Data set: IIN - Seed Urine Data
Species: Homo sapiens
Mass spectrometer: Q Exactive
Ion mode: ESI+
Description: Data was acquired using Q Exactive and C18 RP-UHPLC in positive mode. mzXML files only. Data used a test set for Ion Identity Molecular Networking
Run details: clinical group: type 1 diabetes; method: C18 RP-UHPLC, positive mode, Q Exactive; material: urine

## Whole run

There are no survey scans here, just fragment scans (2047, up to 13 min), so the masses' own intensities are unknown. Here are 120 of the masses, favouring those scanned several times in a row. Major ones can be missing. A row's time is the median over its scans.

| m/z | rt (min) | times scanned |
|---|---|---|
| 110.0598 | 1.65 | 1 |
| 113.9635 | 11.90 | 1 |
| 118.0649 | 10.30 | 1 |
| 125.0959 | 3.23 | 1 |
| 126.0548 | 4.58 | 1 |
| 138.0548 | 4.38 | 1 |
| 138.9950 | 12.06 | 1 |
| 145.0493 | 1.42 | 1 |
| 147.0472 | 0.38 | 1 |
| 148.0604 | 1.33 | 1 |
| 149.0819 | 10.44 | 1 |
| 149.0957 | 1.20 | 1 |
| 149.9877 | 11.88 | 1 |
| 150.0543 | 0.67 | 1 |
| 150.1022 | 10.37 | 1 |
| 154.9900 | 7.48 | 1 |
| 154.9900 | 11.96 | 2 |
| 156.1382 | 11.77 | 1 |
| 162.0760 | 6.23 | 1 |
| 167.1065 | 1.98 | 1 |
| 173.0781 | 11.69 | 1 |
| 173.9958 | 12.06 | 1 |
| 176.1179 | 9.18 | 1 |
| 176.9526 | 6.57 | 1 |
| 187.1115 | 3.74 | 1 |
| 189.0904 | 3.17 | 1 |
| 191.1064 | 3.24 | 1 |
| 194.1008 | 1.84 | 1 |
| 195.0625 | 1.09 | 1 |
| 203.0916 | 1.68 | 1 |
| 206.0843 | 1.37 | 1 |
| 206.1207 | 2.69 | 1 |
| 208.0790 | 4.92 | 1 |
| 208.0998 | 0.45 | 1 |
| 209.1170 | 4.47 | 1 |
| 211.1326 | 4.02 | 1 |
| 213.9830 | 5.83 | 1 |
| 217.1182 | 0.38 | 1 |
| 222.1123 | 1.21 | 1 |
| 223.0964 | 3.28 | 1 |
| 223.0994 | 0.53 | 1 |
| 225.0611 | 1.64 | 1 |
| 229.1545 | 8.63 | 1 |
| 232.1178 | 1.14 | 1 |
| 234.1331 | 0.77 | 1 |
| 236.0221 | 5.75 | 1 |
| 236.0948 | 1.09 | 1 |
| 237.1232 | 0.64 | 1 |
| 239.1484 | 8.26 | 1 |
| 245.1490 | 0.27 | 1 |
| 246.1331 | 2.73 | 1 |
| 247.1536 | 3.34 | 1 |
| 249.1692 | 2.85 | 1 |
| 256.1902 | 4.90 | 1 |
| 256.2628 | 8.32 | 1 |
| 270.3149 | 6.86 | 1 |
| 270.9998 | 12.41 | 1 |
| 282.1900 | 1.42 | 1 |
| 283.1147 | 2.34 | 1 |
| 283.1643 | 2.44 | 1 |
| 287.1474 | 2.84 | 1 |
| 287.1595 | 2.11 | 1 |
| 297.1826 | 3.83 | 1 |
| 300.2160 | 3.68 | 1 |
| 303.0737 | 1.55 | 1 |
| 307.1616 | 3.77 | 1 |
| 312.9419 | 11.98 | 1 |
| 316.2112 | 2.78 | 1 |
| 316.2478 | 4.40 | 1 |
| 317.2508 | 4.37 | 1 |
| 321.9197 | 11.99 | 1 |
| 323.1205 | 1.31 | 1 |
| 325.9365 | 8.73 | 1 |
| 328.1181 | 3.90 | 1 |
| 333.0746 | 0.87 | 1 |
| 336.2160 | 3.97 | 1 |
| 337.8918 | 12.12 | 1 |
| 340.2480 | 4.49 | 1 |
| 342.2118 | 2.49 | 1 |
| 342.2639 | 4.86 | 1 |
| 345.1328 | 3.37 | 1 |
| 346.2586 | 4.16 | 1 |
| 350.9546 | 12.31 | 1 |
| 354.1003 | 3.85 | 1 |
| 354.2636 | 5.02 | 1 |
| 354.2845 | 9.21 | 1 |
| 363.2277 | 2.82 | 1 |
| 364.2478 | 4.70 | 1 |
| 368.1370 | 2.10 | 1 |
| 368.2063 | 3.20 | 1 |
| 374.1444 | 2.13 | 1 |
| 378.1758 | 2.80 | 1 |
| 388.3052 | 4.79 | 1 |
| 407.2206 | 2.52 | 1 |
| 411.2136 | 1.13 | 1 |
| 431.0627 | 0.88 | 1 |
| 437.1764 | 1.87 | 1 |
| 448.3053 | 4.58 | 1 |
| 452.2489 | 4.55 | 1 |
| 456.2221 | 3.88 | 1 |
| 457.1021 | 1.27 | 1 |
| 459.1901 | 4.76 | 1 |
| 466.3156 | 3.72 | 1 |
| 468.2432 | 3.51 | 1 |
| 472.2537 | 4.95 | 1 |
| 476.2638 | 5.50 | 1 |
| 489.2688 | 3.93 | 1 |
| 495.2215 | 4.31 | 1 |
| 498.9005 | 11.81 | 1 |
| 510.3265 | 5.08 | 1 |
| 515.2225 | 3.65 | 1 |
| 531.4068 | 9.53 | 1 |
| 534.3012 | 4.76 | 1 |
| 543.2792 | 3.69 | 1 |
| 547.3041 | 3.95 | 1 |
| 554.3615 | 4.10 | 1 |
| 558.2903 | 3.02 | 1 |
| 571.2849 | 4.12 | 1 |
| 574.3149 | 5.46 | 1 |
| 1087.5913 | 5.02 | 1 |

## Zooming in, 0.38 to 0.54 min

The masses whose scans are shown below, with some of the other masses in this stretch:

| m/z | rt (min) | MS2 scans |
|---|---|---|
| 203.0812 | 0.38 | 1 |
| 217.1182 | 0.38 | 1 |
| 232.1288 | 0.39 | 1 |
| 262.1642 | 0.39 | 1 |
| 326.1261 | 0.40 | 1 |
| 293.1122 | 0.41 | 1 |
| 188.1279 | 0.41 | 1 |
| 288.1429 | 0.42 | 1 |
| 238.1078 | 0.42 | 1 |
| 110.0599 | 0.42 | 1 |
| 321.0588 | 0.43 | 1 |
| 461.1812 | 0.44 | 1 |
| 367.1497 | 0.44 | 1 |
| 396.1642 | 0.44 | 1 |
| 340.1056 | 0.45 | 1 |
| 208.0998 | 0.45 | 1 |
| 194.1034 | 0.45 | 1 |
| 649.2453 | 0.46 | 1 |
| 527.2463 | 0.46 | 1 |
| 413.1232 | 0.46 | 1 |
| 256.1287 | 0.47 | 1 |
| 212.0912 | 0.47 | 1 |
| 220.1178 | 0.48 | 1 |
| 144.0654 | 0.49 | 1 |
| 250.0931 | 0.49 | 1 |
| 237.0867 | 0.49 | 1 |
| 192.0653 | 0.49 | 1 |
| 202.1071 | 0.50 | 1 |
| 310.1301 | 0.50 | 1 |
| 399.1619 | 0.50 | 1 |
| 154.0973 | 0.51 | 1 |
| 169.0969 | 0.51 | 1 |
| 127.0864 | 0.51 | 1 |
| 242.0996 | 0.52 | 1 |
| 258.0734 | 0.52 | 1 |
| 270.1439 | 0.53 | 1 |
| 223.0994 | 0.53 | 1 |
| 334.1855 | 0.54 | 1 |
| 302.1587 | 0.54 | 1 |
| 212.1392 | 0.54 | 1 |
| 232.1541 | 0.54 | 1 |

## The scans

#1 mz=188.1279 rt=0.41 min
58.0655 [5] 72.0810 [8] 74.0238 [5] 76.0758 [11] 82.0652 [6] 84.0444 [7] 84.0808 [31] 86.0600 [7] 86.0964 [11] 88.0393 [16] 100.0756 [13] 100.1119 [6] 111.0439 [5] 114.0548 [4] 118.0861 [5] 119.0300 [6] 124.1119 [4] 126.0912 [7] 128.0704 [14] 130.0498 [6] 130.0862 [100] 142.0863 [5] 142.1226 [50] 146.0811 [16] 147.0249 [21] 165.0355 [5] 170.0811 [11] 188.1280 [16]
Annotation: Ion C9H18NO3+, likely [M+H]+ of C9H17NO3; structure open. Estimated probability 0.93.
Peak formulas, by exact mass: 58.0655: C3H8N+; 72.0810: C4H10N+; 74.0238: C2H4NO2+; 76.0758: C3H10NO+; 82.0652: C5H8N+; 84.0444: C4H6NO+; 84.0808: C5H10N+; 86.0600: C4H8NO+; 86.0964: C5H12N+; 88.0393: C3H6NO2+; 100.0756: C5H10NO+ (C4H8O2 lost); 100.1119: C6H14N+ (C3H4O3 lost); 111.0439: C6H7O2+; 114.0548: C5H8NO2+ (C4H10O lost); 118.0861: C5H12NO2+ (C4H6O lost); 124.1119: C8H14N+ (CH2O2 + H2O lost); 126.0912: C7H12NO+ (C2H6O2 lost); 128.0704: C6H10NO2+ (C3H8O lost); 130.0498: C5H8NO3+ (C4H10 lost); 130.0862: C6H12NO2+ (C3H6O lost); 142.0863: C7H12NO2+ (C2H6O lost); 142.1226: C8H16NO+ (CH2O2 lost); 146.0811: C6H12NO3+ (C3H6 lost); 188.1280: precursor

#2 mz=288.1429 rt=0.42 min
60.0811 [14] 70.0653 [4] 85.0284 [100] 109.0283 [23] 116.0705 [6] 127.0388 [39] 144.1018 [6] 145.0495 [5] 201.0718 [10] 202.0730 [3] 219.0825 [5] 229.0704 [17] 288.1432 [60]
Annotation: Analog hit: CAR 5:1 | [M]+ | delta +43.9898 | +CO2. Ion formula C13H22NO6+. Treat the relationship as a lead only.
Peak formulas, by exact mass: 60.0811: C3H10N+; 85.0284: C4H5O2+; 127.0388: C6H7O3+; 144.1018: C7H14NO2+; 145.0495: C6H9O4+; 229.0704: C10H13O6+ (C3H9N lost); 288.1432: precursor

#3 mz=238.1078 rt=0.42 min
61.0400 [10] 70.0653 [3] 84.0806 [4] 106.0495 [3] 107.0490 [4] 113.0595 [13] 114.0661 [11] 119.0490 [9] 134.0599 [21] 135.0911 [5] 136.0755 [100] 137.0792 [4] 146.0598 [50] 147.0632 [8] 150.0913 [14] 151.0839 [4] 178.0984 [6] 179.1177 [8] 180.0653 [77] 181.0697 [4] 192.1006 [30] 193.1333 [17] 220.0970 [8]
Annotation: Ion formula probably C12H16NO4+. This scan alone may not settle the call. Estimated probability 0.82.
Peak formulas, by exact mass: 84.0806: C5H10N+; 113.0595: C6H9O2+; 119.0490: C8H7O+; 134.0599: C8H8NO+; 136.0755: C8H10NO+; 146.0598: C9H8NO+ (C3H8O3 lost); 150.0913: C9H12NO+ (C3H4O3 lost); 180.0653: C9H10NO3+ (C3H6O lost); 220.0970: C12H14NO3+ (H2O lost)

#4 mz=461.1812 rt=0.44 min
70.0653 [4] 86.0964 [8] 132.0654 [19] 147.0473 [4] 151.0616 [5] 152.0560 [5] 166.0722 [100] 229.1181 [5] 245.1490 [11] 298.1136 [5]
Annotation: By mass alone: 166.0722 C6H8N5O+, 151.0616 C6H7N4O+, 132.0654 C5H10NO3+, 86.0964 C5H12N+. Tentative formulas, best first: C17H29N6O7S+, score 0.12. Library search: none.

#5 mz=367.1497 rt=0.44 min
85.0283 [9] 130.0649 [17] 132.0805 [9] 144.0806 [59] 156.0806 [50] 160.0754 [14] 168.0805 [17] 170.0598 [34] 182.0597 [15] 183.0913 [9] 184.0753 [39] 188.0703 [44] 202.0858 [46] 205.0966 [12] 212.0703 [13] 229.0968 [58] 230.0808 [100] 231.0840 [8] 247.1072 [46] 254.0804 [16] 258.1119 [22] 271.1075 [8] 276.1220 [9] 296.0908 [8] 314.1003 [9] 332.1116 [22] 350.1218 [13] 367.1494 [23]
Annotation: Formula only (level 4): ion C17H23N2O7+; adduct uncertain.
Peak formulas, by exact mass: 85.0283: C4H5O2+; 130.0649: C9H8N+; 132.0805: C9H10N+; 144.0806: C10H10N+; 156.0806: C11H10N+; 160.0754: C10H10NO+; 168.0805: C12H10N+; 170.0598: C11H8NO+; 182.0597: C12H8NO+; 183.0913: C12H11N2+; 184.0753: C12H10NO+; 188.0703: C11H10NO2+; 202.0858: C12H12NO2+; 205.0966: C11H13N2O2+; 229.0968: C13H13N2O2+; 230.0808: C13H12NO3+; 247.1072: C13H15N2O3+; 254.0804: C15H12NO3+; 258.1119: C15H16NO3+; 271.1075: C15H15N2O3+; 276.1220: C15H18NO4+ (C2H5NO3 lost); 296.0908: C17H14NO4+; 332.1116: C17H18NO6+ (H2O + NH3 lost); 350.1218: C17H20NO7+ (NH3 lost); 367.1494: precursor

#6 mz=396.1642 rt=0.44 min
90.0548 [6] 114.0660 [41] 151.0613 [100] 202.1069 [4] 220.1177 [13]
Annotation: By mass alone: 151.0613 C6H7N4O+, 114.0660 C4H8N3O+, 90.0548 C3H8NO2+. No confident formula. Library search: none.

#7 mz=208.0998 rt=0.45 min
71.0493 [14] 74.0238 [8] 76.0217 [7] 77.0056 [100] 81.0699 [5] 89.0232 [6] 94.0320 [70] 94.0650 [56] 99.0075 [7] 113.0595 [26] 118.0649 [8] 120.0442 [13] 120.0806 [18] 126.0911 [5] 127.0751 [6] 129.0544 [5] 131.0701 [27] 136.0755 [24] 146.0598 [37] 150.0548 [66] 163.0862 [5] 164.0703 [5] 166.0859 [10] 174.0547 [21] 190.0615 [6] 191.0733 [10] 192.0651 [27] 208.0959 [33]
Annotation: By mass alone: 131.0701 C6H11O3+, 89.0232 C3H5O3+, 74.0238 C2H4NO2+, 71.0493 C4H7O+. No confident formula. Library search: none.

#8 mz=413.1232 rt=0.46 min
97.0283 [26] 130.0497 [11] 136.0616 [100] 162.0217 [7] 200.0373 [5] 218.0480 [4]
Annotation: Ion C15H21N6O6S+, likely [M+H]+ of C15H20N6O6S; structure open. Estimated probability 0.99. Class: 5'-deoxyribonucleosides.
Ranked candidates for C15H20N6O6S [M+H]+: CC(=O)NC(CSCC1OC(n2cnc3c(N)ncnc32)C(O)C1O)C(=O)O (in silico): 0.22; something else: 0.78
Peak formulas, by exact mass: 97.0283: C5H5O2+; 130.0497: C5H8NO3+; 136.0616: C5H6N5+; 162.0217: C5H8NO3S+; 200.0373: C8H10NO3S+; 218.0480: C8H12NO4S+

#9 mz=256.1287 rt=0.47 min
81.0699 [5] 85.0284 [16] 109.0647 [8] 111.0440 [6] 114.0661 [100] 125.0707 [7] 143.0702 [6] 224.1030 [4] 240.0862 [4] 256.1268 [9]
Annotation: Ion C11H18N3O4+, likely [M+H]+ of C11H17N3O4; structure open. Estimated probability 0.84.
Peak formulas, by exact mass: 81.0699: C6H9+; 85.0284: C4H5O2+; 109.0647: C7H9O+; 111.0440: C6H7O2+; 114.0661: C4H8N3O+; 125.0707: C6H9N2O+; 143.0702: C7H11O3+; 256.1268: precursor

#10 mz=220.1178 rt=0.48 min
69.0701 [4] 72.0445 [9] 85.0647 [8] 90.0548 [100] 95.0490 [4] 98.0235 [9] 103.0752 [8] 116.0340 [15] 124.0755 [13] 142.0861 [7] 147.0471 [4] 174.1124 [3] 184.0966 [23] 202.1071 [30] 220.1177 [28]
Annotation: Neutral formula C9H17NO5 ([M+H]+); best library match pantothenic acid, SMILES CC(C)(CO)C(O)C(=O)NCCC(=O)O. Class: Organooxygen compounds.
Peak formulas, by exact mass: 69.0701: C5H9+; 72.0445: C3H6NO+; 85.0647: C5H9O+; 90.0548: C3H8NO2+; 95.0490: C6H7O+; 98.0235: C4H4NO2+; 103.0752: C5H11O2+ (piece *C(O)C(C)(C)CO); 116.0340: C4H6NO3+ (piece *C(=O)NCCC(=O)O); 124.0755: C7H10NO+; 142.0861: C7H12NO2+ (C2H6O3 lost); 174.1124: C8H16NO3+ (CH2O2 lost); 184.0966: C9H14NO3+ (2 H2O lost); 202.1071: C9H16NO4+ (H2O lost); 220.1177: precursor

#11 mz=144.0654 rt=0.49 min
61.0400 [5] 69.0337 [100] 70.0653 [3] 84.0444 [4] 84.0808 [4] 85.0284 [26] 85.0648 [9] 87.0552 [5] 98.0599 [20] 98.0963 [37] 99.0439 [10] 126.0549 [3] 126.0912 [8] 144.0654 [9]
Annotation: Ion formula C6H10NO3+; adduct and structure open. Estimated probability 1.00.
Ranked candidates for C6H9NO3 [M+H]+: 2-(2-methylprop-2-enoylamino)acetic acid, C=C(C)C(=O)NCC(=O)O: 0.18; 2-Butenoylglycine, CC=CC(=O)NCC(=O)O: 0.08; something else: 0.74
Peak formulas, by exact mass: 69.0337: C4H5O+ (C2H5NO2 lost); 84.0444: C4H6NO+ (C2H4O2 lost); 85.0284: C4H5O2+ (C2H5NO lost); 85.0648: C5H9O+ (CHNO2 lost); 98.0599: C5H8NO+ (CH2O2 lost); 99.0439: C5H7O2+ (CH3NO lost); 144.0654: precursor

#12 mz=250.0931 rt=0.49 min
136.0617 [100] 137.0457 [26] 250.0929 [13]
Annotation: Ion C10H12N5O3+, likely [M+H]+ of C10H11N5O3; structure open. Estimated probability 0.87.
Ranked candidates for C10H11N5O3 [M+H]+: Nc1ncnc2c1ncn2C1OC(CO)C2OC21: 0.11; Nc1ncnc2c1ncn2C1C=C(O)C(CO)O1 (in silico): 0.07; Nc1ncnc2c1ncn2C1OC(CO)=CC1O: 0.06; 2-(6-aminopurin-9-yl)-5-methylideneoxolane-3,4-diol, C=C1OC(n2cnc3c(N)ncnc32)C(O)C1O: 0.03; something else: 0.73
Peak formulas, by exact mass: 136.0617: C5H6N5+; 137.0457: C5H5N4O+; 250.0929: precursor

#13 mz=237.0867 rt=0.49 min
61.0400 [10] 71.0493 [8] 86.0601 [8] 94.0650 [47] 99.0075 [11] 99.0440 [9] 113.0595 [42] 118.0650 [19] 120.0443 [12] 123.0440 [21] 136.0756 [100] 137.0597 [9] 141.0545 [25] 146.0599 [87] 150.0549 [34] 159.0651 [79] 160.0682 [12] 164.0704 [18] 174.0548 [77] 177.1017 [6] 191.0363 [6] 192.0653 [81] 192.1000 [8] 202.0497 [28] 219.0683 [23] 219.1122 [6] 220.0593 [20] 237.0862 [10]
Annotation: Formula C11H12N2O4, ion [M+H]+. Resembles Formylkynurenine (C(C(=O)c1ccccc1NC=O)C(N)C(=O)O) but not peak for peak; possibly an isomer. Class: Organic oxygen compounds > Organooxygen compounds.
Peak formulas, by exact mass: 94.0650: C6H8N+; 99.0075: C4H3O3+; 118.0650: C8H8N+; 120.0443: C7H6NO+; 136.0756: C8H10NO+; 146.0599: C9H8NO+ (C2H5NO3 lost); 150.0549: C8H8NO2+ (C3H5NO2 lost); 164.0704: C9H10NO2+ (C2H3NO2 lost); 174.0548: C10H8NO2+ (CH5NO2 lost); 192.0653: C10H10NO3+ (CH3NO lost); 202.0497: C11H8NO3+ (H2O + NH3 lost); 220.0593: C11H10NO4+ (NH3 lost); 237.0862: precursor

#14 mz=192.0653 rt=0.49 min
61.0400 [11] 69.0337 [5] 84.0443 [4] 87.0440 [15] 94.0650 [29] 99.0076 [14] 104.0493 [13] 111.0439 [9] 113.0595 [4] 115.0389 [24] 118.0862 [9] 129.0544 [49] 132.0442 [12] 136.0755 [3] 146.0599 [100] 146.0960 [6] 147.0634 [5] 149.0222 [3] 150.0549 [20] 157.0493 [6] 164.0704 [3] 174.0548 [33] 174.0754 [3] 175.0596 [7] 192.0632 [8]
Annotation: Ion formula C10H10NO3+; adduct and structure open. May be an in-source fragment. Estimated probability 1.00.
Peak formulas, by exact mass: 69.0337: C4H5O+; 87.0440: C4H7O2+; 94.0650: C6H8N+ (C4H2O3 lost); 99.0076: C4H3O3+ (C6H7N lost); 104.0493: C7H6N+ (C3H4O3 lost); 111.0439: C6H7O2+ (C4H3NO lost); 115.0389: C5H7O3+ (C5H3N lost); 132.0442: C8H6NO+ (C2H4O2 lost); 146.0599: C9H8NO+ (CH2O2 lost); 150.0549: C8H8NO2+ (C2H2O lost); 174.0548: C10H8NO2+ (H2O lost); 192.0632: precursor

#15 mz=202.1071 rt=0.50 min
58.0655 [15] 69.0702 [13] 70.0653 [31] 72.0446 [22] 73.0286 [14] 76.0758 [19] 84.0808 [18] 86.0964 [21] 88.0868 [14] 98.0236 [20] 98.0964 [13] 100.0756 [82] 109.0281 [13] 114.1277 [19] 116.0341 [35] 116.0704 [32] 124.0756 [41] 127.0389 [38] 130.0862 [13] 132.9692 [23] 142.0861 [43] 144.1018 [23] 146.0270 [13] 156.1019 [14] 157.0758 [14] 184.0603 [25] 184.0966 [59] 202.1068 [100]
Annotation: Ion formula C9H16NO4+; adduct and structure open. Estimated probability 1.00.
Peak formulas, by exact mass: 58.0655: C3H8N+; 69.0702: C5H9+; 70.0653: C4H8N+; 72.0446: C3H6NO+; 73.0286: C3H5O2+; 76.0758: C3H10NO+; 84.0808: C5H10N+; 86.0964: C5H12N+; 98.0236: C4H4NO2+; 98.0964: C6H12N+; 100.0756: C5H10NO+; 109.0281: C6H5O2+; 114.1277: C7H16N+ (C2O4 lost); 116.0341: C4H6NO3+ (C5H10O lost); 116.0704: C5H10NO2+ (C4H6O2 lost); 124.0756: C7H10NO+ (C2H6O3 lost); 127.0389: C6H7O3+ (C3H9NO lost); 130.0862: C6H12NO2+ (C3H4O2 lost); 142.0861: C7H12NO2+ (C2H4O2 lost); 144.1018: C7H14NO2+ (C2H2O2 lost); 156.1019: C8H14NO2+ (CH2O2 lost); 184.0966: C9H14NO3+ (H2O lost); 202.1068: precursor

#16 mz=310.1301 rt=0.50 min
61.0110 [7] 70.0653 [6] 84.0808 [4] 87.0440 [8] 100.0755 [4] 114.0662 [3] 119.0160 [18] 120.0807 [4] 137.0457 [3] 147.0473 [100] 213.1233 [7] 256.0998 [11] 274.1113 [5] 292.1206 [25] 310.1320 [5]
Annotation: Mass differences fit H2O to 292.1206, 3 H2O to 256.0998. By mass alone: 87.0440 C4H7O2+, 70.0653 C4H8N+. Tentative formulas, best first: C12H24NO6S+, score 0.18. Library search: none.

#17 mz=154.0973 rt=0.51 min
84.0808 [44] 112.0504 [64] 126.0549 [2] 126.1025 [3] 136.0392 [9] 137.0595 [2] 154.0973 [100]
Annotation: Ion formula C7H12N3O+; adduct and structure open. Estimated probability 1.00.
Peak formulas, by exact mass: 84.0808: C5H10N+ (C2H2N2O lost); 112.0504: C4H6N3O+ (C3H6 lost); 126.1025: C6H12N3+ (CO lost); 154.0973: precursor

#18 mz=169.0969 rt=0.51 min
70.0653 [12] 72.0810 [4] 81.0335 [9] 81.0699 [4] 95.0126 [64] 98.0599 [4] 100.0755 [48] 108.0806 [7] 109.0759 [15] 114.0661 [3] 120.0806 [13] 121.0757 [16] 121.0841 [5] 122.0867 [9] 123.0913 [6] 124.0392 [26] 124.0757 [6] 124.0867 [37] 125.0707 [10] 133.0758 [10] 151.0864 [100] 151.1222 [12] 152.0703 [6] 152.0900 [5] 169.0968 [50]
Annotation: Ion C8H13N2O2+, likely [M+H]+ of C8H12N2O2; structure open. Estimated probability 0.86.
Peak formulas, by exact mass: 70.0653: C4H8N+ (C4H5NO2 lost); 81.0335: C5H5O+ (C3H8N2O lost); 95.0126: C5H3O2+ (C3H10N2 lost); 100.0755: C5H10NO+ (C3H3NO lost); 108.0806: C7H10N+ (CH3NO2 lost); 109.0759: C6H9N2+ (C2H4O2 lost); 121.0757: C7H9N2+ (CH4O2 lost); 123.0913: C7H11N2+ (CH2O2 lost); 124.0392: C6H6NO2+ (C2H7N lost); 124.0757: C7H10NO+ (CH3NO lost); 125.0707: C6H9N2O+ (C2H4O lost); 133.0758: C8H9N2+ (2 H2O lost); 151.0864: C8H11N2O+ (H2O lost); 152.0703: C8H10NO2+ (NH3 lost); 169.0968: precursor

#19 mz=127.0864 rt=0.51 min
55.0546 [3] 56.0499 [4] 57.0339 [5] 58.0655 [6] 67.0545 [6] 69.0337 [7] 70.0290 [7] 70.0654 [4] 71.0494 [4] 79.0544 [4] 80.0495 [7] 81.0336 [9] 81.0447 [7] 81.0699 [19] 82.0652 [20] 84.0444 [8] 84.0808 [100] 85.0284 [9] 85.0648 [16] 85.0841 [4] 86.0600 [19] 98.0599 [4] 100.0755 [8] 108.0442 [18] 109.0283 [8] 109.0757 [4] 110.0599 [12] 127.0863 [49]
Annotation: Ion formula C6H11N2O+; adduct and structure open. Estimated probability 0.99.
Peak formulas, by exact mass: 56.0499: C3H6N+ (C3H5NO lost); 57.0339: C3H5O+ (C3H6N2 lost); 58.0655: C3H8N+ (C3H3NO lost); 67.0545: C5H7+ (CH4N2O lost); 69.0337: C4H5O+ (C2H6N2 lost); 70.0290: C3H4NO+ (C3H7N lost); 71.0494: C4H7O+ (C2H4N2 lost); 80.0495: C5H6N+ (CH5NO lost); 81.0336: C5H5O+ (CH6N2 lost); 81.0447: C4H5N2+ (C2H6O lost); 82.0652: C5H8N+ (CH3NO lost); 84.0444: C4H6NO+ (C2H5N lost); 84.0808: C5H10N+ (HNCO lost); 85.0648: C5H9O+ (CH2N2 lost); 86.0600: C4H8NO+ (C2H3N lost); 98.0599: C5H8NO+ (CH3N lost); 100.0755: C5H10NO+ (HCN lost); 109.0757: C6H9N2+ (H2O lost); 110.0599: C6H8NO+ (NH3 lost); 127.0863: precursor

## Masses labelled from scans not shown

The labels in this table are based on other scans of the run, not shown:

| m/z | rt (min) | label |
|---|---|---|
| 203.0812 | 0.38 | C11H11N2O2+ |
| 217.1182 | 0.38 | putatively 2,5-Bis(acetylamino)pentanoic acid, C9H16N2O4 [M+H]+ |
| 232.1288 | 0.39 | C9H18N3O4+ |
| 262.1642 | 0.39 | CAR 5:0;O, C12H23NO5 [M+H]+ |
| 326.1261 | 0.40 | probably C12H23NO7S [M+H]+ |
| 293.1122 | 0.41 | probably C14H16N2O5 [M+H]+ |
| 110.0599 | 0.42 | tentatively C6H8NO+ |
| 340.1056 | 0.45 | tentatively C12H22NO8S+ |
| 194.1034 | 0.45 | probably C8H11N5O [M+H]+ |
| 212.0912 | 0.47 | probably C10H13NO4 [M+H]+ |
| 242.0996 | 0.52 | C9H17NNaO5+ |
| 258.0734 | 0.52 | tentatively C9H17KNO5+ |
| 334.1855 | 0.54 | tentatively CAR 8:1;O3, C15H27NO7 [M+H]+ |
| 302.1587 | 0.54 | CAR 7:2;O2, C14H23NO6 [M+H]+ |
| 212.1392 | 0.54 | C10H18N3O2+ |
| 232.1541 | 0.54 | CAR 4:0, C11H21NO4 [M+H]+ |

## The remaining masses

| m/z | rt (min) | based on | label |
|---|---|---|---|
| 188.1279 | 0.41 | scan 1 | probably C9H17NO3 [M+H]+ |
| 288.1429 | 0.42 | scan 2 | C13H22NO6+ |
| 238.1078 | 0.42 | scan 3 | tentatively C12H16NO4+ |
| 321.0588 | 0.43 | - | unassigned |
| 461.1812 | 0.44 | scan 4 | unassigned |
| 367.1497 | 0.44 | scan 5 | C17H23N2O7+ |
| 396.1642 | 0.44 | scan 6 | unassigned |
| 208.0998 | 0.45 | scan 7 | unassigned |
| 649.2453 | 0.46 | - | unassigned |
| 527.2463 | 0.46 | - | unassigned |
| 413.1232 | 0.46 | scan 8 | probably C15H20N6O6S [M+H]+ |
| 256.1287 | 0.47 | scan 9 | probably C11H17N3O4 [M+H]+ |
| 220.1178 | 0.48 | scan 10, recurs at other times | putatively pantothenic acid, C9H17NO5 [M+H]+ (perhaps background, or a peak's tail) |
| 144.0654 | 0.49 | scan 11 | C6H10NO3+ |
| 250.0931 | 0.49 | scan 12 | probably C10H11N5O3 [M+H]+ |
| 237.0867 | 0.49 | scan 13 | tentatively Formylkynurenine or an isomer, C11H12N2O4 [M+H]+ |
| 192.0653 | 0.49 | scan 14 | C10H10NO3+ |
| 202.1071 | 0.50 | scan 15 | C9H16NO4+ |
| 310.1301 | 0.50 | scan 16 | unassigned |
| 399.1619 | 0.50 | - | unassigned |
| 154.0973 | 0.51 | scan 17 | C7H12N3O+ |
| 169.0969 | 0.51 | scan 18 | probably C8H12N2O2 [M+H]+ |
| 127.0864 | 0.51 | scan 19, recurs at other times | C6H11N2O+ (perhaps background, or a peak's tail) |
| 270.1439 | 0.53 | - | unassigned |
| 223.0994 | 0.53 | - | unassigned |